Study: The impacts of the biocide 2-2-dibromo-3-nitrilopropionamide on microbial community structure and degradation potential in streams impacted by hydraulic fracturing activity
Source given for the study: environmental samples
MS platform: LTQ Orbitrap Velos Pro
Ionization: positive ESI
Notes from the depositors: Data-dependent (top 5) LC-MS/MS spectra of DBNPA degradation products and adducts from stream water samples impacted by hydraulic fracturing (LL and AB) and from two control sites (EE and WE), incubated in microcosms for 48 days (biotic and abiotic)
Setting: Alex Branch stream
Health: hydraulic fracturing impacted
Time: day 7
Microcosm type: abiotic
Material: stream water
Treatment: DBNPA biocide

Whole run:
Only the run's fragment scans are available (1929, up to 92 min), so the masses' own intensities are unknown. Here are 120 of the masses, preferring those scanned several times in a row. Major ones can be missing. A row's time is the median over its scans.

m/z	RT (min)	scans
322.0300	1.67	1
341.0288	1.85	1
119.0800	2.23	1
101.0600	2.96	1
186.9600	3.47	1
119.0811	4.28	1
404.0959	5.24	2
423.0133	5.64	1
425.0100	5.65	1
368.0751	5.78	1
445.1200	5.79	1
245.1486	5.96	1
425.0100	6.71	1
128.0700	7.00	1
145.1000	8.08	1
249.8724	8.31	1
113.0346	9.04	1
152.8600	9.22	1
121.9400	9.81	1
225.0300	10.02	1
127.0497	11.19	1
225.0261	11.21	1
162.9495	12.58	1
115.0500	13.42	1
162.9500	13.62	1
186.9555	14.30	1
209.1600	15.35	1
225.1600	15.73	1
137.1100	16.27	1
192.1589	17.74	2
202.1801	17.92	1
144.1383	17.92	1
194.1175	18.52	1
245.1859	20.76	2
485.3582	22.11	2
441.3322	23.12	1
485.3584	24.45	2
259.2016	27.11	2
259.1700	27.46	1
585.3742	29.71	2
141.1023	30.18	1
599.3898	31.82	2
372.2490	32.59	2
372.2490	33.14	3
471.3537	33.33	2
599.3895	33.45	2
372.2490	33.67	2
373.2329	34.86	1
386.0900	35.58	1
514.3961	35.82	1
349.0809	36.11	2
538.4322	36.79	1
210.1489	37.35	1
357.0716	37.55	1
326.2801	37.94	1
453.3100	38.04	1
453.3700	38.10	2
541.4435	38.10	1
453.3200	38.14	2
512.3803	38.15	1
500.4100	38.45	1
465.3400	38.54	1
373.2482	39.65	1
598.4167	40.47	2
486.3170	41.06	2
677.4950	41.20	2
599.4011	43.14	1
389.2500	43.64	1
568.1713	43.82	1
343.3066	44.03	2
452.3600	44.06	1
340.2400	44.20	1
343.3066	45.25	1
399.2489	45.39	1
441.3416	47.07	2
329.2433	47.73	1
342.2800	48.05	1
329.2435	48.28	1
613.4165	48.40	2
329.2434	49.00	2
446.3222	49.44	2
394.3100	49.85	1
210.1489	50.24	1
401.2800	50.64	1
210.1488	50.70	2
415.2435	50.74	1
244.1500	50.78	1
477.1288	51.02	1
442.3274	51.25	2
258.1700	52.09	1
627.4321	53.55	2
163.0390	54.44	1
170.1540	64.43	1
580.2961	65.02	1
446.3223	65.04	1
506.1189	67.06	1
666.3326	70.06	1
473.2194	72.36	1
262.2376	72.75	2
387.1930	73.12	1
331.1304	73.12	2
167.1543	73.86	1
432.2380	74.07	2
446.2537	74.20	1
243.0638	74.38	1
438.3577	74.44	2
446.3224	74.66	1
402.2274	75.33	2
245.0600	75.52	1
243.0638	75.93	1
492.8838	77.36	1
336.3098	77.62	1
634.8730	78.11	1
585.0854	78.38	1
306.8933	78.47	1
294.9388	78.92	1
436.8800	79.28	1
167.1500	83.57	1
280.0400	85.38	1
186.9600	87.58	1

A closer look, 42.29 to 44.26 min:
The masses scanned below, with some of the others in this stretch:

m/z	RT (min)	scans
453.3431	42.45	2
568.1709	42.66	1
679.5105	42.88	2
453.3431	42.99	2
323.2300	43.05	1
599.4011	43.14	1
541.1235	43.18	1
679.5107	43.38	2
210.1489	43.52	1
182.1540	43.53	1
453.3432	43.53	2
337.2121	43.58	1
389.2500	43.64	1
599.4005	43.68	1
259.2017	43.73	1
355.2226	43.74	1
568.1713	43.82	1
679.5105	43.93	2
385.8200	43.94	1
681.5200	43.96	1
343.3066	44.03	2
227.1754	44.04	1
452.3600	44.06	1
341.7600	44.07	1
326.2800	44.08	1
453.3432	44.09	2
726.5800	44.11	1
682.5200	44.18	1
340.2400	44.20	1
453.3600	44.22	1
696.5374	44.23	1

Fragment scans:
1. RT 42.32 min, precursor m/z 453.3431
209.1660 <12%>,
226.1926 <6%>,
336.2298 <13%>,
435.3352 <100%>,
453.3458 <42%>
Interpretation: [M+H]+ of C24H44N4O4; best candidate, uncertain: O=C1CCCCC(=O)NCCCCCCNC(=O)CCCCC(=O)NCCCCCCN1. Likely class: Lactams.
Fragment ions:
- 453.3458 precursor
- 435.3352 C24H43N4O3+ loss of H2O
- 209.1660 C12H21N2O+
Candidates for C24H44N4O4 [M+H]+, with the chance of each:
- O=C1CCCCC(=O)NCCCCCCNC(=O)CCCCC(=O)NCCCCCCN1 64%
- O=C1CCCCCNC(=O)CCCCCNC(=O)CCCCCNC(=O)CCCCCN1 8%
- other 28%

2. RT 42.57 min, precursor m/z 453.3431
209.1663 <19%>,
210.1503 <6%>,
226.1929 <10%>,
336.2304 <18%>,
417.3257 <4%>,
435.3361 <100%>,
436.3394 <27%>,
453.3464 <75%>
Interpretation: Composition C24H45N4O4+; not identified further.

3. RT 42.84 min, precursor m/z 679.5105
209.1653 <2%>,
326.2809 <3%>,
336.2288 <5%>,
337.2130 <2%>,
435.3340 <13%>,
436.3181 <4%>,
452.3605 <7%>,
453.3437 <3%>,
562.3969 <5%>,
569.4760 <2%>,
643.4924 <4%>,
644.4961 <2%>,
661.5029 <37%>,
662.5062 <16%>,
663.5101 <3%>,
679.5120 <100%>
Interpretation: Ion C36H67N6O6+, likely [M+H]+ of C36H66N6O6; structure open.
Fragment ions:
- 679.5120 precursor
- 661.5029 C36H65N6O5+ loss of H2O
- 643.4924 C36H63N6O4+ loss of 2 H2O
- 562.3969 C30H52N5O5+ loss of C6H15NO
- 453.3437 C24H45N4O4+
- 452.3605 C24H46N5O3+
- 436.3181 C24H42N3O4+
- 435.3340 C24H43N4O3+
- 336.2288 C18H30N3O3+
- 326.2809 C18H36N3O2+
- 209.1653 C12H21N2O+
Candidates for C36H66N6O6 [M+H]+, with the chance of each:
- O=C1CCCCC(=O)NCCCCCCNC(=O)CCCCC(=O)NCCCCCCNC(=O)CCCCC(=O)NCCCCCCN1 17%
- other 83%

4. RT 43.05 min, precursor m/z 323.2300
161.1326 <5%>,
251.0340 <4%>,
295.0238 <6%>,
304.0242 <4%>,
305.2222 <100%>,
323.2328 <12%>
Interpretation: Best ion formula, uncertain: C18H31N2O3+.
Fragment ions:
- 323.2328 precursor
- 305.2222 C18H29N2O2+ loss of H2O
- 161.1326 C12H17+ loss of C6H14N2O3

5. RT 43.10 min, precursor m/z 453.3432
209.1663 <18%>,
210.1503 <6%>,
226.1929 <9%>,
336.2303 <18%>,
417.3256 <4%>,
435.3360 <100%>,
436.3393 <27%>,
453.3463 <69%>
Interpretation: [M+H]+ of C24H44N4O4; best candidate, uncertain: O=C1CCCCC(=O)NCCCCCCNC(=O)CCCCC(=O)NCCCCCCN1. Likely class: Lactams.
Fragment ions:
- 453.3463 precursor
- 435.3360 C24H43N4O3+ loss of H2O
- 210.1503 C12H20NO2+
- 209.1663 C12H21N2O+
Candidates for C24H44N4O4 [M+H]+, with the chance of each:
- O=C1CCCCC(=O)NCCCCCCNC(=O)CCCCC(=O)NCCCCCCN1 65%
- O=C1CCCCCNC(=O)CCCCCNC(=O)CCCCCNC(=O)CCCCCN1 8%
- other 27%

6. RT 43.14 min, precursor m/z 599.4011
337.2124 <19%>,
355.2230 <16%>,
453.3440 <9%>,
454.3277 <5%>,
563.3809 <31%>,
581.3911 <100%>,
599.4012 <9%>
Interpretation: Ion C30H55N4O8+, likely [M+H]+ of C30H54N4O8; structure open.
Fragment ions:
- 599.4012 precursor
- 581.3911 C30H53N4O7+ loss of H2O
- 563.3809 C30H51N4O6+ loss of 2 H2O
- 454.3277 C24H44N3O5+ loss of C6H11NO3
- 453.3440 C24H45N4O4+ loss of C6H10O4
- 355.2230 C18H31N2O5+
- 337.2124 C18H29N2O4+
Candidates for C30H54N4O8 [M+H]+, with the chance of each:
- O=C(O)CCCCC(=O)NCCCCCCNC(=O)CCCCC(=O)NCCCCCCNC(=O)CCCCC(=O)O (in silico) 13%
- O=C(O)CCCCCNC(=O)CCCCCNC(=O)CCCCCNC(=O)CCCCCNC(=O)CCCCC(=O)O 5%
- O=C(O)CCCCCNC(=O)CCCCCNC(=O)CCCCC(=O)NCCCCCC(=O)NCCCCCC(=O)O 3%
- other 79%

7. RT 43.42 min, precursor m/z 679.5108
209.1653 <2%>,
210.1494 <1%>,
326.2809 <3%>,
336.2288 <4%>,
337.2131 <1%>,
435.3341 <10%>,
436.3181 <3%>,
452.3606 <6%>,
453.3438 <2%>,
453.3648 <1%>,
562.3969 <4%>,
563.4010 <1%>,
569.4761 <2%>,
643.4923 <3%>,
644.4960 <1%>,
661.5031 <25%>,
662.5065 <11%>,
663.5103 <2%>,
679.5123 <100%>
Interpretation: Ion C36H67N6O6+, likely [M+H]+ of C36H66N6O6; structure open.
Fragment ions:
- 679.5123 precursor
- 661.5031 C36H65N6O5+ loss of H2O
- 643.4923 C36H63N6O4+ loss of 2 H2O
- 562.3969 C30H52N5O5+ loss of C6H15NO
- 453.3438 C24H45N4O4+
- 452.3606 C24H46N5O3+
- 436.3181 C24H42N3O4+
- 435.3341 C24H43N4O3+
- 336.2288 C18H30N3O3+
- 326.2809 C18H36N3O2+
- 210.1494 C12H20NO2+
- 209.1653 C12H21N2O+
Candidates for C36H66N6O6 [M+H]+, with the chance of each:
- O=C1CCCCC(=O)NCCCCCCNC(=O)CCCCC(=O)NCCCCCCNC(=O)CCCCC(=O)NCCCCCCN1 17%
- other 83%

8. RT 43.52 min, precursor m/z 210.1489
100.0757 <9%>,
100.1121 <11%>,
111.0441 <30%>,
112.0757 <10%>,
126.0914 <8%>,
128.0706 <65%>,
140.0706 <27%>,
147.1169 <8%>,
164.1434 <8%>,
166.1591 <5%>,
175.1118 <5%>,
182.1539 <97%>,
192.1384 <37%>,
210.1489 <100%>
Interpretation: Composition C12H20NO2+; not identified further.
Fragment ions:
- 210.1489 precursor
- 192.1384 C12H18NO+ loss of H2O
- 182.1539 C11H20NO+ loss of CO
- 175.1118 C12H15O+ loss of H2O + NH3
- 166.1591 C11H20N+ loss of CO2
- 164.1434 C11H18N+ loss of CH2O2
- 147.1169 C11H15+ loss of CH5NO2
- 140.0706 C7H10NO2+ loss of C5H10
- 128.0706 C6H10NO2+ loss of C6H10
- 126.0914 C7H12NO+ loss of C5H8O
- 112.0757 C6H10NO+ loss of C6H10O
- 111.0441 C6H7O2+ loss of C6H13N
- 100.1121 C6H14N+ loss of C6H6O2
- 100.0757 C5H10NO+ loss of C7H10O

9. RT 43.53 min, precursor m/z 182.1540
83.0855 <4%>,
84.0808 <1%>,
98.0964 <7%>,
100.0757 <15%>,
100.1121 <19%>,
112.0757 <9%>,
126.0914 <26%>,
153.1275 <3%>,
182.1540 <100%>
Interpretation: Ion C11H20NO+, likely [M+H]+ of C11H19NO; structure open.
Fragment ions:
- 182.1540 precursor
- 153.1275 C10H17O+ loss of CH3N
- 126.0914 C7H12NO+ loss of C4H8
- 112.0757 C6H10NO+ loss of C5H10
- 100.1121 C6H14N+ loss of C5H6O
- 100.0757 C5H10NO+ loss of C6H10
- 98.0964 C6H12N+ loss of C5H8O
- 84.0808 C5H10N+ loss of C6H10O
- 83.0855 C6H11+ loss of C5H9NO

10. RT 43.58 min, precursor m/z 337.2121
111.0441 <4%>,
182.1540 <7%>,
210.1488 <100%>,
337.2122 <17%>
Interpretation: Ion C18H29N2O4+, likely [M+H]+ of C18H28N2O4; structure open.
Fragment ions:
- 337.2122 precursor
- 210.1488 C12H20NO2+ loss of C6H9NO2
- 182.1540 C11H20NO+ loss of C7H9NO3
- 111.0441 C6H7O2+

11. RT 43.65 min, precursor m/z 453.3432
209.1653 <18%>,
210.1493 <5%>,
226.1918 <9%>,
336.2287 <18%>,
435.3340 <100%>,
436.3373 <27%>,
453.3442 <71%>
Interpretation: [M+H]+ of C24H44N4O4; best candidate, uncertain: O=C1CCCCC(=O)NCCCCCCNC(=O)CCCCC(=O)NCCCCCCN1. Likely class: Lactams.
Fragment ions:
- 453.3442 precursor
- 435.3340 C24H43N4O3+ loss of H2O
- 336.2287 C18H30N3O3+ loss of C6H15NO
- 226.1918 C12H24N3O+
- 210.1493 C12H20NO2+
- 209.1653 C12H21N2O+
Candidates for C24H44N4O4 [M+H]+, with the chance of each:
- O=C1CCCCC(=O)NCCCCCCNC(=O)CCCCC(=O)NCCCCCCN1 65%
- O=C1CCCCCNC(=O)CCCCCNC(=O)CCCCCNC(=O)CCCCCN1 8%
- other 27%

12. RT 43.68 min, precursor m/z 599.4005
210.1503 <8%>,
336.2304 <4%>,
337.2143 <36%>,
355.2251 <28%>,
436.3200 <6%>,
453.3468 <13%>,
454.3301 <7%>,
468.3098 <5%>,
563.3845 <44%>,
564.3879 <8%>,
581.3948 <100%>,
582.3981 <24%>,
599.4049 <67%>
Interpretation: Ion C30H55N4O8+, likely [M+H]+ of C30H54N4O8; structure open.
Fragment ions:
- 599.4049 precursor
- 581.3948 C30H53N4O7+ loss of H2O
- 453.3468 C29H45N2O2+
- 355.2251 C18H31N2O5+
- 337.2143 C18H29N2O4+
- 210.1503 C12H20NO2+
Candidates for C30H54N4O8 [M+H]+, with the chance of each:
- O=C(O)CCCCC(=O)NCCCCCCNC(=O)CCCCC(=O)NCCCCCCNC(=O)CCCCC(=O)O (in silico) 13%
- O=C(O)CCCCCNC(=O)CCCCCNC(=O)CCCCCNC(=O)CCCCCNC(=O)CCCCC(=O)O 5%
- O=C(O)CCCCCNC(=O)CCCCCNC(=O)CCCCC(=O)NCCCCCC(=O)NCCCCCC(=O)O 3%
- other 79%

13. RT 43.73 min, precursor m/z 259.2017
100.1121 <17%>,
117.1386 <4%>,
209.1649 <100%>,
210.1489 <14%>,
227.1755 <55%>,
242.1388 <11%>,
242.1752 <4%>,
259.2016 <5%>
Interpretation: Ion C13H27N2O3+, likely [M+H]+ of C13H26N2O3; structure open.
Fragment ions:
- 259.2016 precursor
- 242.1752 C13H24NO3+ loss of NH3
- 227.1755 C12H23N2O2+ loss of CH4O
- 210.1489 C12H20NO2+
- 209.1649 C12H21N2O+
- 117.1386 C6H17N2+ loss of C7H10O3
- 100.1121 C6H14N+ loss of C7H13NO3
Candidates for C13H26N2O3 [M+H]+, with the chance of each:
- methyl 6-(6-aminohexylamino)-6-oxohexanoate, COC(=O)CCCCC(=O)NCCCCCCN 47%
- 7-(6-aminohexylamino)-7-oxoheptanoic acid, NCCCCCCNC(=O)CCCCCC(=O)O 9%
- other 44%

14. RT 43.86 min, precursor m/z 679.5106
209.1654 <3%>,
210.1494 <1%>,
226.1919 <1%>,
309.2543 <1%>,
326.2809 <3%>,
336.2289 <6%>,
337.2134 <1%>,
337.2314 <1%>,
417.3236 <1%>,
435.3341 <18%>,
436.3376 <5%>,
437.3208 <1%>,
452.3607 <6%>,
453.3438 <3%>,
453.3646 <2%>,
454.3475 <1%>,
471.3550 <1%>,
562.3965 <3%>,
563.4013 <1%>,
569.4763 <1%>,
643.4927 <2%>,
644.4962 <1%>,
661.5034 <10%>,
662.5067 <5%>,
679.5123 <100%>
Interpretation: Ion C36H67N6O6+, likely [M+H]+ of C36H66N6O6; structure open.
Fragment ions:
- 679.5123 precursor
- 661.5034 C36H65N6O5+ loss of H2O
- 643.4927 C36H63N6O4+ loss of 2 H2O
- 562.3965 C30H52N5O5+ loss of C6H15NO
- 453.3438 C24H45N4O4+
- 452.3607 C24H46N5O3+
- 435.3341 C24H43N4O3+
- 336.2289 C18H30N3O3+
- 326.2809 C18H36N3O2+
- 309.2543 C18H33N2O2+
- 226.1919 C12H24N3O+
- 210.1494 C12H20NO2+
- 209.1654 C12H21N2O+
Candidates for C36H66N6O6 [M+H]+, with the chance of each:
- O=C1CCCCC(=O)NCCCCCCNC(=O)CCCCC(=O)NCCCCCCNC(=O)CCCCC(=O)NCCCCCCN1 17%
- other 83%

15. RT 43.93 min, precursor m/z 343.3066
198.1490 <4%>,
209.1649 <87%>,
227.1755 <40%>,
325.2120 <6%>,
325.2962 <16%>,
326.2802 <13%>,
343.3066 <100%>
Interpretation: Composition C18H39N4O2+; not identified further.

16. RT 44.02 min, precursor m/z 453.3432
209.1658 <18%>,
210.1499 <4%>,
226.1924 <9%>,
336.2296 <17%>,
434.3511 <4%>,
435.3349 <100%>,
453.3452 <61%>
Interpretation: [M+H]+ of C24H44N4O4; best candidate, uncertain: O=C1CCCCC(=O)NCCCCCCNC(=O)CCCCC(=O)NCCCCCCN1. Likely class: Lactams.
Fragment ions:
- 453.3452 precursor
- 435.3349 C24H43N4O3+ loss of H2O
- 226.1924 C12H24N3O+
- 210.1499 C12H20NO2+
- 209.1658 C12H21N2O+
Candidates for C24H44N4O4 [M+H]+, with the chance of each:
- O=C1CCCCC(=O)NCCCCCCNC(=O)CCCCC(=O)NCCCCCCN1 64%
- O=C1CCCCCNC(=O)CCCCCNC(=O)CCCCCNC(=O)CCCCCN1 8%
- other 28%

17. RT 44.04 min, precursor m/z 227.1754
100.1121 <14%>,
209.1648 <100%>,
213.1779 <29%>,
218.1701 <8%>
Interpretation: Composition C12H23N2O2+; not identified further.
Fragment ions:
- 209.1648 C12H21N2O+ loss of H2O
- 100.1121 C6H14N+ loss of C6H9NO2

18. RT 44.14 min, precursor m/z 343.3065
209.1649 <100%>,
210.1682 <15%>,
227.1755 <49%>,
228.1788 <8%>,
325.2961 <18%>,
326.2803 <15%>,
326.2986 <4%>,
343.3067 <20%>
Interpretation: Ion C18H39N4O2+, likely [M+H]+ of C18H38N4O2; structure open. Some main peaks are unassigned, so the spectrum may be mixed.

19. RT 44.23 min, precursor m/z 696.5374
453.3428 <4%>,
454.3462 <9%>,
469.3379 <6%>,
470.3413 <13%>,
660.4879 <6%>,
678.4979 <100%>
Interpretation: Best ion formula, uncertain: C36H70N7O6+. This ion alone may not settle the call.

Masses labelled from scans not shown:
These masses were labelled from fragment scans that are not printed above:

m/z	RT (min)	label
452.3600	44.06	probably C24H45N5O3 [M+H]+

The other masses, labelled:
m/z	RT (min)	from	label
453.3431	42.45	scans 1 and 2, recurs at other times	tentatively O=C1CCCCC(=O)NCCCCCCNC(=O)CCCCC(=O)NCCCCCCN1, C24H44N4O4 [M+H]+, usually a lab contaminant (perhaps background, or a peak's tail)
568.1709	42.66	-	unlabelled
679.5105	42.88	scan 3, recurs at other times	probably C36H66N6O6 [M+H]+ (perhaps background, or a peak's tail)
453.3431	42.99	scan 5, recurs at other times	tentatively O=C1CCCCC(=O)NCCCCCCNC(=O)CCCCC(=O)NCCCCCCN1, C24H44N4O4 [M+H]+, usually a lab contaminant (perhaps background, or a peak's tail)
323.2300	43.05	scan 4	tentatively C18H31N2O3+
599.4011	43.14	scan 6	probably C30H54N4O8 [M+H]+
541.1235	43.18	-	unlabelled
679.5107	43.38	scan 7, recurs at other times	probably C36H66N6O6 [M+H]+ (perhaps background, or a peak's tail)
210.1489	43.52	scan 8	C12H20NO2+
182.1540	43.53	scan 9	probably C11H19NO [M+H]+
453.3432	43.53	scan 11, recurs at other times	tentatively O=C1CCCCC(=O)NCCCCCCNC(=O)CCCCC(=O)NCCCCCCN1, C24H44N4O4 [M+H]+, usually a lab contaminant (perhaps background, or a peak's tail)
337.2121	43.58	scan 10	probably C18H28N2O4 [M+H]+
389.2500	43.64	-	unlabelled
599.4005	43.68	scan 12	probably C30H54N4O8 [M+H]+
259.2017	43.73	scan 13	probably C13H26N2O3 [M+H]+
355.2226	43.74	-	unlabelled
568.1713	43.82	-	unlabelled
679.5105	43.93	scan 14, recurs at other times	probably C36H66N6O6 [M+H]+ (perhaps background, or a peak's tail)
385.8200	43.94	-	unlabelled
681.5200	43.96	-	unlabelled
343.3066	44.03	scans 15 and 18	probably C18H38N4O2 [M+H]+ (the spectrum may be mixed)
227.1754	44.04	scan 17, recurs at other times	C12H23N2O2+ (perhaps background, or a peak's tail)
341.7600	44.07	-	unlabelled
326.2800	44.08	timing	probably [M+H-NH3]+ of the molecule that gives 343.3066 (C18H38N4O2)
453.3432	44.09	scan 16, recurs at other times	tentatively O=C1CCCCC(=O)NCCCCCCNC(=O)CCCCC(=O)NCCCCCCN1, C24H44N4O4 [M+H]+, usually a lab contaminant (perhaps background, or a peak's tail)
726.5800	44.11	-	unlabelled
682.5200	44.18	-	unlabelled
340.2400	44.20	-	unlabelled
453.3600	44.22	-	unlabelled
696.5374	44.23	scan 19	tentatively C36H70N7O6+

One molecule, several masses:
- At 44.03 min, 2 masses probably come from one molecule, C18H38N4O2: 343.3066 [M+H]+ and 326.2800 [M+H-NH3]+.